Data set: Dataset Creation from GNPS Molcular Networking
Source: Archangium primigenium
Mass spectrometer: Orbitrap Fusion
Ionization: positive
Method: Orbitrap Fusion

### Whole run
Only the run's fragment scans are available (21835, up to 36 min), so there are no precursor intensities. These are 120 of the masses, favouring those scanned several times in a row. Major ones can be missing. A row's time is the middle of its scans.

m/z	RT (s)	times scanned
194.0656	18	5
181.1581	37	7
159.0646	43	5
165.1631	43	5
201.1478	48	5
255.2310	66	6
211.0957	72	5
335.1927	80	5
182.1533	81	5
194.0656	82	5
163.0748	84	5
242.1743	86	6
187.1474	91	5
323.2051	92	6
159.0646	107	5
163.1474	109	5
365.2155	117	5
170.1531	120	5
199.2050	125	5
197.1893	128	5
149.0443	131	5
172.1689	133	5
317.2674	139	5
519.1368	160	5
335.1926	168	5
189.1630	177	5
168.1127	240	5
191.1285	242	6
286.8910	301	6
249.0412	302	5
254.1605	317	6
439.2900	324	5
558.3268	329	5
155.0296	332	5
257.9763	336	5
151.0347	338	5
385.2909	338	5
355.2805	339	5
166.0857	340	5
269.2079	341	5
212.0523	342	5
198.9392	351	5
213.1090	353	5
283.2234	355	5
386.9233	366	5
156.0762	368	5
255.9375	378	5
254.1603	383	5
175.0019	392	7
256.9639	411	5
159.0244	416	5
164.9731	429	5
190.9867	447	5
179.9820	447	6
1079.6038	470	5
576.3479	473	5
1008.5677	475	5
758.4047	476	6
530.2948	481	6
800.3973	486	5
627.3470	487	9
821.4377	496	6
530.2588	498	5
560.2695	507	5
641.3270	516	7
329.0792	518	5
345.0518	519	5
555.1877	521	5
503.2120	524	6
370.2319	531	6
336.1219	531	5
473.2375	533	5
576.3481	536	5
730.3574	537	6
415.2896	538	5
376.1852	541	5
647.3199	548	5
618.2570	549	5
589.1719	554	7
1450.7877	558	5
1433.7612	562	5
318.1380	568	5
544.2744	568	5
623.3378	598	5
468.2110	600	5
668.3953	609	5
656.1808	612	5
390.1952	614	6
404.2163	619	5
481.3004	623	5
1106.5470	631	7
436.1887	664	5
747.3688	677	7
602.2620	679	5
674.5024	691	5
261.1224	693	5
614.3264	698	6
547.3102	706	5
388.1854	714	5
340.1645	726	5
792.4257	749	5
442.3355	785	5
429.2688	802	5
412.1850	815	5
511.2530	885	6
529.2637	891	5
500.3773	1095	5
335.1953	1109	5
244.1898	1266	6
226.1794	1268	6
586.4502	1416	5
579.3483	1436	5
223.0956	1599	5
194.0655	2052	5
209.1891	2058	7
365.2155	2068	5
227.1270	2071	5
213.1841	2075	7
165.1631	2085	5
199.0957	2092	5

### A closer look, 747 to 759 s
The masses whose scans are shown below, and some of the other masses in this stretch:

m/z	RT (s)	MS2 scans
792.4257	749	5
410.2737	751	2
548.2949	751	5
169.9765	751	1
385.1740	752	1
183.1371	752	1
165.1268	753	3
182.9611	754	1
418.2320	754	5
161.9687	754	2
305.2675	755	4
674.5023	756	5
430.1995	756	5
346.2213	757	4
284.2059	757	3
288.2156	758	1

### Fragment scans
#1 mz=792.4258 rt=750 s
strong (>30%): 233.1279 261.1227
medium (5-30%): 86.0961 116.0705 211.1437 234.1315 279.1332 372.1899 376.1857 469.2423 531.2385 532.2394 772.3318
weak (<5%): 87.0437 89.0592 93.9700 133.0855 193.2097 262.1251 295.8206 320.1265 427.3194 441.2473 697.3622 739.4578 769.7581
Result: Fragments with one fitting formula: 116.0705 C5H10NO2+, 86.0961 C5H12N+. Commonly read as 86.0961 (leucine or isoleucine immonium), though other structures fit.

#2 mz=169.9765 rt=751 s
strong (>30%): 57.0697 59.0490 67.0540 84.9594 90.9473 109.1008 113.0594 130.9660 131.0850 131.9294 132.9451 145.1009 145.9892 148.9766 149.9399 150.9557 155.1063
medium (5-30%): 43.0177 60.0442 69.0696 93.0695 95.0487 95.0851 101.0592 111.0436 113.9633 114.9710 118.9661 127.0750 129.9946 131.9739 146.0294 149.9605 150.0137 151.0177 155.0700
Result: Unknown.

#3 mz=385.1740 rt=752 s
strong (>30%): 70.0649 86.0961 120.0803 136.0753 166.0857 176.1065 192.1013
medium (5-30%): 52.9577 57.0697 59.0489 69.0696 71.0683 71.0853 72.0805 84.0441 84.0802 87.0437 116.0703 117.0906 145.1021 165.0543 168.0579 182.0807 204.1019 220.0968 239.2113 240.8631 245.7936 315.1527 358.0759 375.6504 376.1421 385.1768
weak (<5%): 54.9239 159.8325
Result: C21H25N2O5+; most likely C21H24N2O5 as [M+H]+. No structure assigned.
Structure candidates for C21H24N2O5 [M+H]+, most likely first:
- CC(O)C(=O)NC(Cc1ccccc1)C(=O)NC(Cc1ccccc1)C(=O)O (in silico) (0.09)
- COC(=O)C(Cc1ccc(O)cc1)NC(=O)C(Cc1ccccc1)NC(C)=O (0.07)
- COC(=O)C(Cc1ccccc1)NC(=O)C(Cc1ccc(O)cc1)NC(C)=O (0.04)
- not listed (0.80)
Annotated peaks:
- 57.0697 C4H9+
- 59.0489 C3H7O+
- 69.0696 C5H9+
- 70.0649 C4H8N+
- 71.0853 C5H11+
- 72.0805 C4H10N+
- 84.0441 C4H6NO+
- 84.0802 C5H10N+
- 86.0961 C5H12N+
- 87.0437 C4H7O2+
- 116.0703 C5H10NO2+
- 117.0906 C6H13O2+
- 120.0803 C8H10N+
- 136.0753 C8H10NO+
- 165.0543 C9H9O3+
- 166.0857 C9H12NO2+
- 176.1065 C11H14NO+
- 182.0807 C9H12NO3+
- 192.1013 C11H14NO2+
- 204.1019 C12H14NO2+
- 220.0968 C12H14NO3+
- 385.1768 C21H25N2O5+ (precursor)

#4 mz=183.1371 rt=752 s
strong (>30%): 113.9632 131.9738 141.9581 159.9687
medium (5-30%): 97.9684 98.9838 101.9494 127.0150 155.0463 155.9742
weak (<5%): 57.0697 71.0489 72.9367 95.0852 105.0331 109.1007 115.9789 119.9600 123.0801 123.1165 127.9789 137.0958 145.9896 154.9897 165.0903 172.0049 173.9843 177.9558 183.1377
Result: C11H19O2+; most likely C11H18O2 as [M+H]+. No structure assigned. Much of the strong signal is not assigned to this ion.

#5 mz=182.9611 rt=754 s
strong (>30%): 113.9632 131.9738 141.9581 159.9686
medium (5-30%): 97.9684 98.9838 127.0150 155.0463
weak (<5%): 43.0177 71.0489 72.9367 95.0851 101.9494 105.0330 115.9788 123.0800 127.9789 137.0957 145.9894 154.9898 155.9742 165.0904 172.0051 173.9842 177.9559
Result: Likely inorganic or metal-containing ion.

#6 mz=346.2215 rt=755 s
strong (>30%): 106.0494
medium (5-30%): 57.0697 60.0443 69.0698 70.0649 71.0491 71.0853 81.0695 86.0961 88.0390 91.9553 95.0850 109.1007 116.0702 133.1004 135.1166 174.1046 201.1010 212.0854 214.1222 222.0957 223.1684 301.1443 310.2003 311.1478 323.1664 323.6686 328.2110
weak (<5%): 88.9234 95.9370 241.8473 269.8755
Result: C17H32NO6+; most likely C17H31NO6 as [M+H]+. No structure assigned. Class: Carboxylic acids and derivatives.
Annotated peaks:
- 57.0697 C4H9+
- 60.0443 C2H6NO+
- 69.0698 C5H9+
- 70.0649 C4H8N+
- 71.0491 C4H7O+
- 71.0853 C5H11+
- 81.0695 C6H9+
- 86.0961 C5H12N+
- 88.0390 C3H6NO2+
- 95.0850 C7H11+
- 106.0494 C3H8NO3+
- 109.1007 C8H13+
- 116.0702 C5H10NO2+
- 133.1004 C10H13+
- 135.1166 C10H15+
- 214.1222 C14H16NO+
- 222.0957 C8H16NO6+
- 223.1684 C14H23O2+
- 310.2003 C17H28NO4+ (2 H2O lost)
- 328.2110 C17H30NO5+ (H2O lost)

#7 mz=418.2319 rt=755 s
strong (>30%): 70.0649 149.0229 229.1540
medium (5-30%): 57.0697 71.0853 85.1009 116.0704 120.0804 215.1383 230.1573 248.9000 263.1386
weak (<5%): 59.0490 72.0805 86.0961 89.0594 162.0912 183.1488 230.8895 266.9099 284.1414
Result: C22H32N3O5+; most likely C22H31N3O5 as [M+H]+. No structure assigned.
Annotated peaks:
- 57.0697 C4H9+
- 70.0649 C4H8N+
- 71.0853 C5H11+
- 85.1009 C6H13+
- 86.0961 C5H12N+
- 116.0704 C5H10NO2+
- 120.0804 C8H10N+
- 149.0229 C8H5O3+
- 162.0912 C10H12NO+
- 215.1383 C10H19N2O3+
- 229.1540 C11H21N2O3+
- 263.1386 C14H19N2O3+

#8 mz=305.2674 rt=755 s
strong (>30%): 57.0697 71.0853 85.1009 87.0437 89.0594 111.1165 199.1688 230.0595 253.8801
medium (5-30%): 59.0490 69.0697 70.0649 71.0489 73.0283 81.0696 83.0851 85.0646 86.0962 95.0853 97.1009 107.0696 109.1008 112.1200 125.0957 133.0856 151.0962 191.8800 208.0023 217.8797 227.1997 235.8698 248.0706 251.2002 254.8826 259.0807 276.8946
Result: C17H37O4+; most likely C17H36O4 as [M+H]+. No structure assigned.
Structure candidates for C17H36O4 [M+H]+, most likely first:
- 2-[2-(2-undecoxyethoxy)ethoxy]ethanol, CCCCCCCCCCCOCCOCCOCCO (0.16)
- not listed (0.84)
Annotated peaks:
- 57.0697 C4H9+
- 59.0490 C3H7O+
- 69.0697 C5H9+
- 71.0489 C4H7O+
- 71.0853 C5H11+
- 73.0283 C3H5O2+
- 81.0696 C6H9+
- 83.0851 C6H11+
- 85.0646 C5H9O+
- 85.1009 C6H13+
- 87.0437 C4H7O2+
- 95.0853 C7H11+
- 97.1009 C7H13+
- 107.0696 C4H11O3+
- 109.1008 C8H13+
- 111.1165 C8H15+
- 125.0957 C8H13O+
- 151.0962 C6H15O4+
- 227.1997 C14H27O2+

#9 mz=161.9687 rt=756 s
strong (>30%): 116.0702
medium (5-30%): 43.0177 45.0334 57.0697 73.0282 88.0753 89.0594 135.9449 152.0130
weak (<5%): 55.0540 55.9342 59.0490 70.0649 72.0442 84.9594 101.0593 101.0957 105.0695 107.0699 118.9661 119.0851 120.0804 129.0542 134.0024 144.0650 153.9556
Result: Unassigned.

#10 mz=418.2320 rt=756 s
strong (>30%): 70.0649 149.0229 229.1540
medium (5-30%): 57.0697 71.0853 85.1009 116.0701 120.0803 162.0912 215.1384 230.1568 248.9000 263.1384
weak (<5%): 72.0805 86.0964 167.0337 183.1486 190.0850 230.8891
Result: C22H32N3O5+; most likely C22H31N3O5 as [M+H]+. No structure assigned.
Annotated peaks:
- 57.0697 C4H9+
- 70.0649 C4H8N+
- 71.0853 C5H11+
- 85.1009 C6H13+
- 116.0701 C5H10NO2+
- 120.0803 C8H10N+
- 149.0229 C8H5O3+
- 162.0912 C10H12NO+
- 215.1384 C10H19N2O3+
- 229.1540 C11H21N2O3+
- 263.1384 C14H19N2O3+

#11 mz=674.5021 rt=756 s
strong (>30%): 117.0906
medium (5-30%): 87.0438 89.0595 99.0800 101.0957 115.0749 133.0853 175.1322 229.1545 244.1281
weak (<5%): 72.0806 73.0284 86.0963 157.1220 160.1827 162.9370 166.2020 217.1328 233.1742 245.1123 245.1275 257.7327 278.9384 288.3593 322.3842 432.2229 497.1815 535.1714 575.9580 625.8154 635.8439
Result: [M+NH4]+ of C33H68O12; probably PPG (11), CC(O)COC(C)COC(C)COC(C)COC(C)COC(C)COC(C)COC(C)COC(C)COC(C)COC(C)CO or a near isomer. Class: Organooxygen compounds.
Structure candidates for C33H68O12 [M+NH4]+, most likely first:
- PPG (11), CC(O)COC(C)COC(C)COC(C)COC(C)COC(C)COC(C)COC(C)COC(C)COC(C)COC(C)CO (0.33)
- not listed (0.67)
Annotated peaks:
- 73.0284 C3H5O2+
- 87.0438 C4H7O2+
- 89.0595 C4H9O2+
- 99.0800 C6H11O+
- 101.0957 C6H13O+
- 115.0749 C6H11O2+
- 117.0906 C6H13O2+
- 133.0853 C6H13O3+
- 157.1220 C9H17O2+
- 175.1322 C9H19O3+
- 233.1742 C12H25O4+

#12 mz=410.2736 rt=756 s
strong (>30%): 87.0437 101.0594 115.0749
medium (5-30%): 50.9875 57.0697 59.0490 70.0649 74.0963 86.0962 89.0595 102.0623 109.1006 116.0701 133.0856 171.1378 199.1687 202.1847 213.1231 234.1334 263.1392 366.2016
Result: Formula candidates: C19H40NO8+, score 0.61. Under C19H40NO8+: peaks explained: 234.1334 C10H20NO5+, 199.1687 C12H23O2+, 171.1378 C10H19O2+, 133.0856 C6H13O3+, 115.0749 C6H11O2+, 109.1006 C8H13+, 101.0594 C5H9O2+, 89.0595 C4H9O2+, 87.0437 C4H7O2+, 59.0490 C3H7O+, 57.0697 C4H9+.

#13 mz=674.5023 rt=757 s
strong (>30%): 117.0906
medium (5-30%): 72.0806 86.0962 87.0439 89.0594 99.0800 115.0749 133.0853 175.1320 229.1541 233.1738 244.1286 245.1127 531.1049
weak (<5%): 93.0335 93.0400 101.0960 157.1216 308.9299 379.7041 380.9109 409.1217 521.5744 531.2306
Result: [M+NH4]+ of C33H68O12; probably PPG (11), CC(O)COC(C)COC(C)COC(C)COC(C)COC(C)COC(C)COC(C)COC(C)COC(C)COC(C)CO or a near isomer. Class: Organooxygen compounds.
Structure candidates for C33H68O12 [M+NH4]+, most likely first:
- PPG (11), CC(O)COC(C)COC(C)COC(C)COC(C)COC(C)COC(C)COC(C)COC(C)COC(C)COC(C)CO (0.33)
- not listed (0.67)
Annotated peaks:
- 87.0439 C4H7O2+
- 89.0594 C4H9O2+
- 99.0800 C6H11O+
- 101.0960 C6H13O+
- 115.0749 C6H11O2+
- 117.0906 C6H13O2+
- 133.0853 C6H13O3+
- 175.1320 C9H19O3+
- 233.1738 C12H25O4+

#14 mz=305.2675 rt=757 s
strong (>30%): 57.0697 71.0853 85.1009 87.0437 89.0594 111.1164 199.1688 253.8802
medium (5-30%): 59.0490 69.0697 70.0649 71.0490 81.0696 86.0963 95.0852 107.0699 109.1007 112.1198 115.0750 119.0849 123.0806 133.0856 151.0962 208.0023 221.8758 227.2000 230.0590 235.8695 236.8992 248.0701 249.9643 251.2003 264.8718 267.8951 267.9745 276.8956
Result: C17H37O4+; most likely C17H36O4 as [M+H]+. No structure assigned.
Structure candidates for C17H36O4 [M+H]+, most likely first:
- 2-[2-(2-undecoxyethoxy)ethoxy]ethanol, CCCCCCCCCCCOCCOCCOCCO (0.16)
- not listed (0.84)
Annotated peaks:
- 57.0697 C4H9+
- 59.0490 C3H7O+
- 69.0697 C5H9+
- 71.0490 C4H7O+
- 71.0853 C5H11+
- 81.0696 C6H9+
- 85.1009 C6H13+
- 87.0437 C4H7O2+
- 95.0852 C7H11+
- 107.0699 C4H11O3+
- 109.1007 C8H13+
- 111.1164 C8H15+
- 115.0750 C6H11O2+
- 119.0849 C9H11+
- 123.0806 C8H11O+
- 151.0962 C6H15O4+
- 227.2000 C14H27O2+

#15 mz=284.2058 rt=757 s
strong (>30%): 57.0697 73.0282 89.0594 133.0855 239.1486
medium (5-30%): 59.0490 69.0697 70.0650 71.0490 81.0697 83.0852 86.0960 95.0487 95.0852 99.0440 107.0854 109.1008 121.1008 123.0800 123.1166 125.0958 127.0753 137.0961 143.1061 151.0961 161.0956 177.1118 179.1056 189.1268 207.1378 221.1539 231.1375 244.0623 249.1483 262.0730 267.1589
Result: Best ion formula, uncertain: C12H30NO6+. This spectrum alone may not be enough to confirm it.
Structure candidates for C12H26O6 [M+NH4]+, most likely first:
- 3,6,9,12,15-Pentaoxaheptadecan-1-ol, CCOCCOCCOCCOCCOCCO (0.39)
- not listed (0.61)
Annotated peaks:
- 57.0697 C4H9+
- 59.0490 C3H7O+
- 69.0697 C5H9+
- 71.0490 C4H7O+
- 73.0282 C3H5O2+
- 81.0697 C6H9+
- 83.0852 C6H11+
- 89.0594 C4H9O2+
- 95.0487 C6H7O+
- 95.0852 C7H11+
- 99.0440 C5H7O2+
- 107.0854 C8H11+
- 109.1008 C8H13+
- 121.1008 C9H13+
- 123.0800 C8H11O+
- 123.1166 C9H15+
- 125.0958 C8H13O+
- 127.0753 C7H11O2+
- 133.0855 C6H13O3+
- 137.0961 C9H13O+
- 143.1061 C8H15O2+
- 151.0961 C6H15O4+
- 239.1486 C10H23O6+ (C2H7N lost)

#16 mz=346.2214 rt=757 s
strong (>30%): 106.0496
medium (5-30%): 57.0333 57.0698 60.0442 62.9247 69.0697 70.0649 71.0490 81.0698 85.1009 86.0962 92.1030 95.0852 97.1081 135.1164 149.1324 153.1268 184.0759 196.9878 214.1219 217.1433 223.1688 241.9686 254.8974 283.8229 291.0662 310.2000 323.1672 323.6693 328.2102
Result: C17H32NO6+; most likely C17H31NO6 as [M+H]+. No structure assigned.
Annotated peaks:
- 57.0333 C3H5O+
- 57.0698 C4H9+
- 60.0442 C2H6NO+
- 69.0697 C5H9+
- 70.0649 C4H8N+
- 71.0490 C4H7O+
- 81.0698 C6H9+
- 85.1009 C6H13+
- 86.0962 C5H12N+
- 95.0852 C7H11+
- 106.0496 C3H8NO3+
- 135.1164 C10H15+
- 149.1324 C11H17+
- 153.1268 C10H17O+
- 184.0759 C12H10NO+
- 214.1219 C14H16NO+
- 217.1433 C11H21O4+
- 223.1688 C14H23O2+
- 310.2000 C17H28NO4+ (2 H2O lost)
- 328.2102 C17H30NO5+ (H2O lost)

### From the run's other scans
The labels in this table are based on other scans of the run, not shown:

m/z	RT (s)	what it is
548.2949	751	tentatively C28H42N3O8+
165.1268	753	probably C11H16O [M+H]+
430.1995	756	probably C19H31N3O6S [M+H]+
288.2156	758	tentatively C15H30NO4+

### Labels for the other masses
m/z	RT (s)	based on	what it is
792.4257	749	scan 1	unknown
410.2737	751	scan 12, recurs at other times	unknown (perhaps background, or a peak's tail)
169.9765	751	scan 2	unknown
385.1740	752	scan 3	probably C21H24N2O5 [M+H]+
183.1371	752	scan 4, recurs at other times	probably C11H18O2 [M+H]+ (the spectrum may be mixed) (perhaps background, or a peak's tail)
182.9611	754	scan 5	probably an inorganic or metal-containing ion
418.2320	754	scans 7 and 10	probably C22H31N3O5 [M+H]+
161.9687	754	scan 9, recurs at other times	unknown (perhaps background, or a peak's tail)
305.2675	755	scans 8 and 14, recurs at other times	probably C17H36O4 [M+H]+ (perhaps background, or a peak's tail)
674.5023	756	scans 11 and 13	likely PPG (11) or an isomer, C33H68O12 [M+NH4]+, usually a lab contaminant
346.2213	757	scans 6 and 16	probably C17H31NO6 [M+H]+
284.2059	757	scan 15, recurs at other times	tentatively C12H30NO6+ (perhaps background, or a peak's tail)